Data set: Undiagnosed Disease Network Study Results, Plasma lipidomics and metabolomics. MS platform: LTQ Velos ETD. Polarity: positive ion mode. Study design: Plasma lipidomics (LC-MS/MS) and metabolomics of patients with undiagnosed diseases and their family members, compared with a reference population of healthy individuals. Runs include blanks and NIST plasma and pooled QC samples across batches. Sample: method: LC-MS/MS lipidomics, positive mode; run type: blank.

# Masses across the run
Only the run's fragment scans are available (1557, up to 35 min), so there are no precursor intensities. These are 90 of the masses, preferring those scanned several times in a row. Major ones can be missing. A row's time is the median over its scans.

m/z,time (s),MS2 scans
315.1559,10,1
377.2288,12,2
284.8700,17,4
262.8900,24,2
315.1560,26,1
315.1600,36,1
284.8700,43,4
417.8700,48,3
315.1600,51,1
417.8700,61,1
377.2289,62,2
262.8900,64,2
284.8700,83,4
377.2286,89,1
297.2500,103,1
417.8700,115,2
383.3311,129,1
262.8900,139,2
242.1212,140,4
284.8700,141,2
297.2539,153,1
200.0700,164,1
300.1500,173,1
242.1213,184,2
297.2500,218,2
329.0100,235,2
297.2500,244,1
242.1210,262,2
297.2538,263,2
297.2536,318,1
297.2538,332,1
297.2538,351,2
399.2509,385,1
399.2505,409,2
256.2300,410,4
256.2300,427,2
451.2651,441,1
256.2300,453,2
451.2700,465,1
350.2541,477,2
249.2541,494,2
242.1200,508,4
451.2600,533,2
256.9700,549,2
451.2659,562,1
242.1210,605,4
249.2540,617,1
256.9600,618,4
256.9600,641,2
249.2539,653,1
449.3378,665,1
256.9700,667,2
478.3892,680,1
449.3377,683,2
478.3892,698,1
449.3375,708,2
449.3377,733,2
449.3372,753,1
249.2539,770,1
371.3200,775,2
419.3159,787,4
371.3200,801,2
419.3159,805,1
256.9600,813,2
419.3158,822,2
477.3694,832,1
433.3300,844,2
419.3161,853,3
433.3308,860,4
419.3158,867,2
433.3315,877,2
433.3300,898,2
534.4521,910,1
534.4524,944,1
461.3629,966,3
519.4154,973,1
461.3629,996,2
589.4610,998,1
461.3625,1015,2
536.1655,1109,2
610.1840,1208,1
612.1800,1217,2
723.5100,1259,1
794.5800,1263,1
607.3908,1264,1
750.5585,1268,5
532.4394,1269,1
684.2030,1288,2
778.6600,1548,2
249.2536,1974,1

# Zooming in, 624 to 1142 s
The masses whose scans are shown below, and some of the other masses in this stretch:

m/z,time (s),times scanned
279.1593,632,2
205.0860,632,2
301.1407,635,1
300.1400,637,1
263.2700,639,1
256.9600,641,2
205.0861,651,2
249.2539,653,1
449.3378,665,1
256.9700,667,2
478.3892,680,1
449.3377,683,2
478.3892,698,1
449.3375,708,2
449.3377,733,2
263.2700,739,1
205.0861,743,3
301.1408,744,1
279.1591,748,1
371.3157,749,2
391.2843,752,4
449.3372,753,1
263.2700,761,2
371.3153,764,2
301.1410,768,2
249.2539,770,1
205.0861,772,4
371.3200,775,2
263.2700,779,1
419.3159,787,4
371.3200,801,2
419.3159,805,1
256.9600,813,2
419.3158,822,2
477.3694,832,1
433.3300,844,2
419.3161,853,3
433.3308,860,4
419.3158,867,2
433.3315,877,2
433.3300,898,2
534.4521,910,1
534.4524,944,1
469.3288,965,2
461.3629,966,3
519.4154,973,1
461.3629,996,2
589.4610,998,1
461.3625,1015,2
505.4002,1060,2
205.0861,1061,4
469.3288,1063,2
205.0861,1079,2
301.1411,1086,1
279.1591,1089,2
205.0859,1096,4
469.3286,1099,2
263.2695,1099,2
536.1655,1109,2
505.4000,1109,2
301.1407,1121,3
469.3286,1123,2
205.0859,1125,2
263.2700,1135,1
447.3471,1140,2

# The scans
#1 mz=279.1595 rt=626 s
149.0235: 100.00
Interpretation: Ion C16H23O4+, likely [M+H]+ of C16H22O4; structure open. Likely class: Benzene and substituted derivatives. This scan alone may not settle the call.
Peak formulas, by exact mass:
  149.0235 C8H5O3+
Ranked candidates for C16H22O4 [M+H]+:
  Dibutyl phthalate, CCCCOC(=O)c1ccccc1C(=O)OCCCC 29%
  Octyl hydrogen phthalate, CCCCCCCCOC(=O)c1ccccc1C(=O)O 5%
  Diisobutyl phthalate, CC(C)COC(=O)c1ccccc1C(=O)OCC(C)C 4%
  something else 62%

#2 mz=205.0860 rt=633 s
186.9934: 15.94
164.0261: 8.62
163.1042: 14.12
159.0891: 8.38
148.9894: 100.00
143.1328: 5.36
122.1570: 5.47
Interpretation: Tentative composition C12H13O3+. This scan alone may not settle the call. Some main peaks are unassigned, so the spectrum may be mixed.

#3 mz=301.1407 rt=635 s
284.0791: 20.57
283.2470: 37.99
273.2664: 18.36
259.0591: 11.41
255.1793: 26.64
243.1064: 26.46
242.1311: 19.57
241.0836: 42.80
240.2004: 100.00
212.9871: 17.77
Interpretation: Ion formula C16H22NaO4+; adduct and structure open. Another ion of the same compound would help confirm this. Some main peaks are unassigned, so the spectrum may be mixed.

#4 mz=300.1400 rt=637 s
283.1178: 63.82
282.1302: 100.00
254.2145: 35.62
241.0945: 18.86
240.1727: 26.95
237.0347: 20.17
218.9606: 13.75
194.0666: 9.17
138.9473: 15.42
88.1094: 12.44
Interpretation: Tentative composition C10H18N7O4+.

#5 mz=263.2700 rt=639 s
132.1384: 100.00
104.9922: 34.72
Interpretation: Tentative composition C14H35N2O2+. This scan alone may not settle the call.
Peak formulas, by exact mass:
  132.1384 C7H18NO+

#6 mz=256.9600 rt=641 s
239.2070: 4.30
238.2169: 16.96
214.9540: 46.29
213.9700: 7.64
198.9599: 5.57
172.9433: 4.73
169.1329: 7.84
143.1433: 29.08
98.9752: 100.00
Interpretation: Reads as inorganic or metal-containing ion.

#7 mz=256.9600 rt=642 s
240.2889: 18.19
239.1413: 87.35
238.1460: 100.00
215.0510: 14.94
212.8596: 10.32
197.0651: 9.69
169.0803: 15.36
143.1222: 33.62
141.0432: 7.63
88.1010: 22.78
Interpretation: Reads as inorganic or metal-containing ion. This scan alone may not settle the call.

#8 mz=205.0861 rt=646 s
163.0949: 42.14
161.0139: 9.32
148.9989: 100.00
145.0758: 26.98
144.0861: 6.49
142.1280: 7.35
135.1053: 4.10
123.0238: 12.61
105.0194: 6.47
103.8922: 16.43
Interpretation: Tentative composition C12H13O3+. This scan alone may not settle the call. Some main peaks are unassigned, so the spectrum may be mixed.

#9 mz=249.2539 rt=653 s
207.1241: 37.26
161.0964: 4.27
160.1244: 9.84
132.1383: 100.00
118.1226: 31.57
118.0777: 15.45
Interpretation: Small ions: 132.1383 C7H18NO+, 118.1226 C6H16NO+.

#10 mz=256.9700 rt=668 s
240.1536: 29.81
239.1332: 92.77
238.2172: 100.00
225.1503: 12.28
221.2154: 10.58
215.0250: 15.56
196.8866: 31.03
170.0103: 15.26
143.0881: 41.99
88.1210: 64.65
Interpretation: Reads as inorganic or metal-containing ion. This scan alone may not settle the call.

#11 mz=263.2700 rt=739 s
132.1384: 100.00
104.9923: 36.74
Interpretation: Tentative composition C14H35N2O2+. This scan alone may not settle the call.
Peak formulas, by exact mass:
  132.1384 C7H18NO+

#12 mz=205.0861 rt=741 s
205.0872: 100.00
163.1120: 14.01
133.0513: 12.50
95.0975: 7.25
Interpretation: Tentative composition C12H13O3+. This scan alone may not settle the call.

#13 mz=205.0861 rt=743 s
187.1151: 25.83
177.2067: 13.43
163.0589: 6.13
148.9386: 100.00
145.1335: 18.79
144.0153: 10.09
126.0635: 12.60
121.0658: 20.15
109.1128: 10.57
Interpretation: Tentative composition C12H13O3+. This scan alone may not settle the call. Some main peaks are unassigned, so the spectrum may be mixed.

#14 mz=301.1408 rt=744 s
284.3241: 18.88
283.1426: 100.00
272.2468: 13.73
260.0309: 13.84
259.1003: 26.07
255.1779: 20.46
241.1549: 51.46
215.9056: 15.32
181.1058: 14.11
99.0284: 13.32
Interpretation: Ion formula C16H22NaO4+; adduct and structure open. Another ion of the same compound would help confirm this. Some main peaks are unassigned, so the spectrum may be mixed.

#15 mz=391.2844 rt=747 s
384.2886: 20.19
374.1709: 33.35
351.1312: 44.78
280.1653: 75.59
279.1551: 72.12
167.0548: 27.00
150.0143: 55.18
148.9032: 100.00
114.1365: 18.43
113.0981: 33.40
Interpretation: Tentative composition C24H39O4+. Some main peaks are unassigned, so the spectrum may be mixed.

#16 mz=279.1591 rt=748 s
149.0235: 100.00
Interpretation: Ion C16H23O4+, likely [M+H]+ of C16H22O4; structure open. Likely class: Benzene and substituted derivatives.
Peak formulas, by exact mass:
  149.0235 C8H5O3+
Ranked candidates for C16H22O4 [M+H]+:
  Diisobutyl phthalate, CC(C)COC(=O)c1ccccc1C(=O)OCC(C)C 26%
  Octyl hydrogen phthalate, CCCCCCCCOC(=O)c1ccccc1C(=O)O 6%
  Dibutyl phthalate, CCCCOC(=O)c1ccccc1C(=O)OCCCC 6%
  something else 62%

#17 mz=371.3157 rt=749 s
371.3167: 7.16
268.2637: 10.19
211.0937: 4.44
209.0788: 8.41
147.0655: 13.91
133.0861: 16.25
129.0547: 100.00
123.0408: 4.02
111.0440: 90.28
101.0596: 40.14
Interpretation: [M+H]+ of C22H42O4; best candidate, uncertain: Di(2-ethylhexyl) adipate, CCCCC(CC)COC(=O)CCCCC(=O)OCC(CC)CCCC. Likely class: Fatty Acyls.
Peak formulas, by exact mass:
  371.3167 precursor
  147.0655 C6H11O4+
  129.0547 C6H9O3+
  111.0440 C6H7O2+
  101.0596 C5H9O2+
Ranked candidates for C22H42O4 [M+H]+:
  Di(2-ethylhexyl) adipate, CCCCC(CC)COC(=O)CCCCC(=O)OCC(CC)CCCC 67%
  Dioctyl adipate, CCCCCCCCOC(=O)CCCCC(=O)OCCCCCCCC 11%
  something else 22%

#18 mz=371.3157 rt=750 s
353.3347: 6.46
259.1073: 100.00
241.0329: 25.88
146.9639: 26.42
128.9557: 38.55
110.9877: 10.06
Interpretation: Ion formula C22H43O4+; adduct and structure open. This scan alone may not settle the call. Some main peaks are unassigned, so the spectrum may be mixed.

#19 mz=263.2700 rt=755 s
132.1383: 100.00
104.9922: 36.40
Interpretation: Tentative composition C14H35N2O2+. This scan alone may not settle the call.
Peak formulas, by exact mass:
  132.1383 C7H18NO+

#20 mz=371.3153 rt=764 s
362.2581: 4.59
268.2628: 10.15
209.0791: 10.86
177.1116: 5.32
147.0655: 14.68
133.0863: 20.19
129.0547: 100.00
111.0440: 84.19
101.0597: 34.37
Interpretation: [M+H]+ of C22H42O4; best candidate, uncertain: Di(2-ethylhexyl) adipate, CCCCC(CC)COC(=O)CCCCC(=O)OCC(CC)CCCC.
Peak formulas, by exact mass:
  147.0655 C6H11O4+
  129.0547 C6H9O3+
  111.0440 C6H7O2+
  101.0597 C5H9O2+
Ranked candidates for C22H42O4 [M+H]+:
  Di(2-ethylhexyl) adipate, CCCCC(CC)COC(=O)CCCCC(=O)OCC(CC)CCCC 66%
  Dioctyl adipate, CCCCCCCCOC(=O)CCCCC(=O)OCCCCCCCC 11%
  something else 23%

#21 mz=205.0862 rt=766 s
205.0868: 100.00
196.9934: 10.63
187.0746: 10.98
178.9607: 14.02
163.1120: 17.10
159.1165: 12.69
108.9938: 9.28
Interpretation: Tentative composition C12H13O3+. This scan alone may not settle the call.

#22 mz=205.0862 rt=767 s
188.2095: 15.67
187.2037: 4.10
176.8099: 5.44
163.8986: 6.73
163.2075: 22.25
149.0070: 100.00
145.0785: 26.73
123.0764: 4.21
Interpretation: Tentative composition C12H13O3+. This scan alone may not settle the call. Some main peaks are unassigned, so the spectrum may be mixed.

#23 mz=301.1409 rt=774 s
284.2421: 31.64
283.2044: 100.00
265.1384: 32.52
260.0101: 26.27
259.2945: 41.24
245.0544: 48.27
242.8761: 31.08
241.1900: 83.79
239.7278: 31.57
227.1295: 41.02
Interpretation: Ion formula C16H22NaO4+; adduct and structure open. Another ion of the same compound would help confirm this. Some main peaks are unassigned, so the spectrum may be mixed.

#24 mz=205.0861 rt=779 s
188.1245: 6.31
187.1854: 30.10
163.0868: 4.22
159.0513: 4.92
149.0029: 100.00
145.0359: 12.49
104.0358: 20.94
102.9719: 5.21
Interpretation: Tentative composition C12H13O3+. This scan alone may not settle the call. Some main peaks are unassigned, so the spectrum may be mixed.

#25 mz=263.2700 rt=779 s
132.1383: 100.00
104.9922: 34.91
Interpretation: Tentative composition C14H35N2O2+. This scan alone may not settle the call.
Peak formulas, by exact mass:
  132.1383 C7H18NO+

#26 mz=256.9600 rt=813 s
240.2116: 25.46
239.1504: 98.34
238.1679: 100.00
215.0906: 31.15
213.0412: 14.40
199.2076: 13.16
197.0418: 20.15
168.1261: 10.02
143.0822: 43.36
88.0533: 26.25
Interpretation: Reads as inorganic or metal-containing ion. This scan alone may not settle the call.

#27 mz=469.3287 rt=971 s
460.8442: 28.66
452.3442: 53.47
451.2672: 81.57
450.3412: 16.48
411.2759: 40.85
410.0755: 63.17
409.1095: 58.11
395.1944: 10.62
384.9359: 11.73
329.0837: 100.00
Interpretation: Tentative composition C28H46NaO4+. Another ion of the same compound would help confirm this.

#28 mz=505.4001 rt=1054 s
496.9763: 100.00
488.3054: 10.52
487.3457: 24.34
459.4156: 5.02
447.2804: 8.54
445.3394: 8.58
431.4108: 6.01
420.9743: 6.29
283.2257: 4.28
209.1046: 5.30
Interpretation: Tentative composition C30H53N2O4+. This scan alone may not settle the call. Some main peaks are unassigned, so the spectrum may be mixed.

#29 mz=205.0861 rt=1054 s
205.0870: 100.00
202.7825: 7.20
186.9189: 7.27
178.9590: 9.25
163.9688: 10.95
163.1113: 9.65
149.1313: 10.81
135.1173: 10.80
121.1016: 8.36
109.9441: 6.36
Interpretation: Tentative composition C12H13O3+. This scan alone may not settle the call.

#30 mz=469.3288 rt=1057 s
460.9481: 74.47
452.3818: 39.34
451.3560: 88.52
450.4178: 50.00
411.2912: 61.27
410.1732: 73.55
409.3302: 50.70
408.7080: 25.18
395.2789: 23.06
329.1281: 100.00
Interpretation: Tentative composition C28H46NaO4+. Another ion of the same compound would help confirm this.

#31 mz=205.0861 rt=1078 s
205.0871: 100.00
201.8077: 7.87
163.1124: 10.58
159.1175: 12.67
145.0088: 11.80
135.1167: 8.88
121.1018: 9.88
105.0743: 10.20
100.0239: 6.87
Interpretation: Tentative composition C12H13O3+. This scan alone may not settle the call.

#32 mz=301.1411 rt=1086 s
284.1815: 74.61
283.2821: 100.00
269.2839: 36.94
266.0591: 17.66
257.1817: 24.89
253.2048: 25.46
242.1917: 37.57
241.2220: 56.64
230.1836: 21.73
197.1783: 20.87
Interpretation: Tentative composition C16H22NaO4+. This scan alone may not settle the call. Some main peaks are unassigned, so the spectrum may be mixed.

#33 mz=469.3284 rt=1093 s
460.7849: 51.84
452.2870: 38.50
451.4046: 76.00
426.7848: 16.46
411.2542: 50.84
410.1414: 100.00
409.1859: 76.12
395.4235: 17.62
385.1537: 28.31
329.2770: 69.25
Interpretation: Tentative composition C28H46NaO4+. Another ion of the same compound would help confirm this.

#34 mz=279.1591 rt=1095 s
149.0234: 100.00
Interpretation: Ion C16H23O4+, likely [M+H]+ of C16H22O4; structure open. Likely class: Benzene and substituted derivatives.
Peak formulas, by exact mass:
  149.0234 C8H5O3+
Ranked candidates for C16H22O4 [M+H]+:
  Diisobutyl phthalate, CC(C)COC(=O)c1ccccc1C(=O)OCC(C)C 26%
  Octyl hydrogen phthalate, CCCCCCCCOC(=O)c1ccccc1C(=O)O 6%
  Dibutyl phthalate, CCCCOC(=O)c1ccccc1C(=O)OCCCC 6%
  something else 62%

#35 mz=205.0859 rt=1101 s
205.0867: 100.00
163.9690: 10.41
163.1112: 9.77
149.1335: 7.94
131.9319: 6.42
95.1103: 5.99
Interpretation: Tentative composition C12H13O3+. This scan alone may not settle the call.

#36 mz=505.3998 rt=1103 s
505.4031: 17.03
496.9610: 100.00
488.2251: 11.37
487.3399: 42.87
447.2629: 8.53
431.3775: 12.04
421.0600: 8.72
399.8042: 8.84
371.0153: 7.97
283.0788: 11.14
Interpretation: Reads as siloxane background ion. This scan alone may not settle the call.

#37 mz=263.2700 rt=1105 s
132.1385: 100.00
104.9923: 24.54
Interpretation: Tentative composition C14H35N2O2+.
Peak formulas, by exact mass:
  132.1385 C7H18NO+

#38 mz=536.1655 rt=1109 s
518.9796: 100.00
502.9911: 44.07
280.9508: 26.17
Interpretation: Reads as siloxane background ion. This scan alone may not settle the call.

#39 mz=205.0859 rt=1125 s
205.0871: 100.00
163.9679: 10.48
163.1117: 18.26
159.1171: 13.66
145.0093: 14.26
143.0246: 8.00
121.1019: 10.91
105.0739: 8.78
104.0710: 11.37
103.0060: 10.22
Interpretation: Tentative composition C12H13O3+. This scan alone may not settle the call.

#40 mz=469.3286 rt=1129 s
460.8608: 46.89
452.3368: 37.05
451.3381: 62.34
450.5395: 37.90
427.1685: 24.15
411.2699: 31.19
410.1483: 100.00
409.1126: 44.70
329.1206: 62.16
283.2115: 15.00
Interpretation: Tentative composition C28H46NaO4+. Another ion of the same compound would help confirm this. Some main peaks are unassigned, so the spectrum may be mixed.

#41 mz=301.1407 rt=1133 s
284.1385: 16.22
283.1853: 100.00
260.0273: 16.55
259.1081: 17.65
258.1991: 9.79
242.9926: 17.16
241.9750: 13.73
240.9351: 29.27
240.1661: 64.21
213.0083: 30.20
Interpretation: Ion formula C16H22NaO4+; adduct and structure open. Another ion of the same compound would help confirm this. Some main peaks are unassigned, so the spectrum may be mixed.

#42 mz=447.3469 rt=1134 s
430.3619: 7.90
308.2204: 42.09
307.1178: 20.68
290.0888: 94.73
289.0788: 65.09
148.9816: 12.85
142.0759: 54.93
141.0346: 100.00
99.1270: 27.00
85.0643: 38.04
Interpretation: Tentative composition C28H47O4+. Some main peaks are unassigned, so the spectrum may be mixed.

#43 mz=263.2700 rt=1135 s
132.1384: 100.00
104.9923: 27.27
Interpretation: Tentative composition C14H35N2O2+. This scan alone may not settle the call.
Peak formulas, by exact mass:
  132.1384 C7H18NO+

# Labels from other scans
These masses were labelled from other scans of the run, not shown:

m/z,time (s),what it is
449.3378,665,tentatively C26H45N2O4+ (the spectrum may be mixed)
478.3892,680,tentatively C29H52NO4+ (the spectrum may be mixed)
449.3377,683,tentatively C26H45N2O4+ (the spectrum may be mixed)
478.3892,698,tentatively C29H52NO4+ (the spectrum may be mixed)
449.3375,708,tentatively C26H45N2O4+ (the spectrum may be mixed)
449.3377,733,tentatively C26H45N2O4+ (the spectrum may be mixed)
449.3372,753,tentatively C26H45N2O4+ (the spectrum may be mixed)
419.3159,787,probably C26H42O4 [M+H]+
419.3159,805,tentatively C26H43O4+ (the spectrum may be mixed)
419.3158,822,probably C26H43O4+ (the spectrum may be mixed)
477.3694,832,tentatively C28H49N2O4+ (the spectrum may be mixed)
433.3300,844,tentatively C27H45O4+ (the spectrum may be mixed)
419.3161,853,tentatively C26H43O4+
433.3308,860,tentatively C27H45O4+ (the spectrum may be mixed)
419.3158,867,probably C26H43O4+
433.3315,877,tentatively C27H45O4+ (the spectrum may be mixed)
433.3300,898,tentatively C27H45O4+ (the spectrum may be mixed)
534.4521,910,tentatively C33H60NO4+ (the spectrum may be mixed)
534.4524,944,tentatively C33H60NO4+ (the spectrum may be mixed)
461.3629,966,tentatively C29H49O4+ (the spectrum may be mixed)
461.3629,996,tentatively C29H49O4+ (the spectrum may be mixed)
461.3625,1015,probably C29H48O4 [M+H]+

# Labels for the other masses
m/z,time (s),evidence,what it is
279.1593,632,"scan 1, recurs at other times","probably C16H22O4 [M+H]+ (perhaps background, or a peak's tail)"
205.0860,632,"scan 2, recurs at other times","tentatively C12H13O3+ (the spectrum may be mixed) (perhaps background, or a peak's tail)"
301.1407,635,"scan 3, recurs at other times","probably C16H22NaO4+ (the spectrum may be mixed) (perhaps background, or a peak's tail)"
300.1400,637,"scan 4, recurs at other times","tentatively C10H18N7O4+ (perhaps background, or a peak's tail)"
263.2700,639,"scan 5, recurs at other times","tentatively C14H35N2O2+ (perhaps background, or a peak's tail)"
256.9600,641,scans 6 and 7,probably an inorganic or metal-containing ion
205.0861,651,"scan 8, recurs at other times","tentatively C12H13O3+ (the spectrum may be mixed) (perhaps background, or a peak's tail)"
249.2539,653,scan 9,not assigned
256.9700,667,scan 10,probably an inorganic or metal-containing ion
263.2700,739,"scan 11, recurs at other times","tentatively C14H35N2O2+ (perhaps background, or a peak's tail)"
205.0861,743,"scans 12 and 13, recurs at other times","tentatively C12H13O3+ (perhaps background, or a peak's tail)"
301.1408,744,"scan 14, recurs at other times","probably C16H22NaO4+ (the spectrum may be mixed) (perhaps background, or a peak's tail)"
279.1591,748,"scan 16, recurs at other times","probably C16H22O4 [M+H]+ (perhaps background, or a peak's tail)"
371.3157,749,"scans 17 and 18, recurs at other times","tentatively Di(2-ethylhexyl) adipate, C22H42O4 [M+H]+, usually a lab contaminant (perhaps background, or a peak's tail)"
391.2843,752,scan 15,tentatively C24H39O4+ (the spectrum may be mixed)
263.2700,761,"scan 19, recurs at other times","tentatively C14H35N2O2+ (perhaps background, or a peak's tail)"
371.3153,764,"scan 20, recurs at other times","tentatively Di(2-ethylhexyl) adipate, C22H42O4 [M+H]+, usually a lab contaminant (perhaps background, or a peak's tail)"
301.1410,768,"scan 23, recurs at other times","probably C16H22NaO4+ (the spectrum may be mixed) (perhaps background, or a peak's tail)"
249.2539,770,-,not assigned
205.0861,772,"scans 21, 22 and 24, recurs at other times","tentatively C12H13O3+ (perhaps background, or a peak's tail)"
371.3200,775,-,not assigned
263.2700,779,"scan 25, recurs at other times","tentatively C14H35N2O2+ (perhaps background, or a peak's tail)"
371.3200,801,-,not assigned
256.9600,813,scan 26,probably an inorganic or metal-containing ion
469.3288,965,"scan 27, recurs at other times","tentatively C28H46NaO4+ (perhaps background, or a peak's tail)"
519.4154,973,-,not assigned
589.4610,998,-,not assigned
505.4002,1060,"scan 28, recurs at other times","tentatively C30H53N2O4+ (the spectrum may be mixed) (perhaps background, or a peak's tail)"
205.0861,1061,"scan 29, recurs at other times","tentatively C12H13O3+ (perhaps background, or a peak's tail)"
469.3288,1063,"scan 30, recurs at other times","tentatively C28H46NaO4+ (perhaps background, or a peak's tail)"
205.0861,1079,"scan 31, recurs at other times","tentatively C12H13O3+ (perhaps background, or a peak's tail)"
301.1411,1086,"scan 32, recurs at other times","tentatively C16H22NaO4+ (the spectrum may be mixed) (perhaps background, or a peak's tail)"
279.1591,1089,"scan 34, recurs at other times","probably C16H22O4 [M+H]+ (perhaps background, or a peak's tail)"
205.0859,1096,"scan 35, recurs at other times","tentatively C12H13O3+ (perhaps background, or a peak's tail)"
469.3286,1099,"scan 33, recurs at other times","tentatively C28H46NaO4+ (perhaps background, or a peak's tail)"
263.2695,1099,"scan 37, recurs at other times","tentatively C14H35N2O2+ (perhaps background, or a peak's tail)"
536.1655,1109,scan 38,probably a siloxane background ion
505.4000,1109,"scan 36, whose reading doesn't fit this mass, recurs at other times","not assigned (perhaps background, or a peak's tail)"
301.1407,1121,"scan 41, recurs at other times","probably C16H22NaO4+ (the spectrum may be mixed) (perhaps background, or a peak's tail)"
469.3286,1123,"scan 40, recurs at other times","tentatively C28H46NaO4+ (the spectrum may be mixed) (perhaps background, or a peak's tail)"
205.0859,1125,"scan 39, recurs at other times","tentatively C12H13O3+ (perhaps background, or a peak's tail)"
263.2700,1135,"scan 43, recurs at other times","tentatively C14H35N2O2+ (perhaps background, or a peak's tail)"
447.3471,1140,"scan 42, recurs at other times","tentatively C28H47O4+ (the spectrum may be mixed) (perhaps background, or a peak's tail)"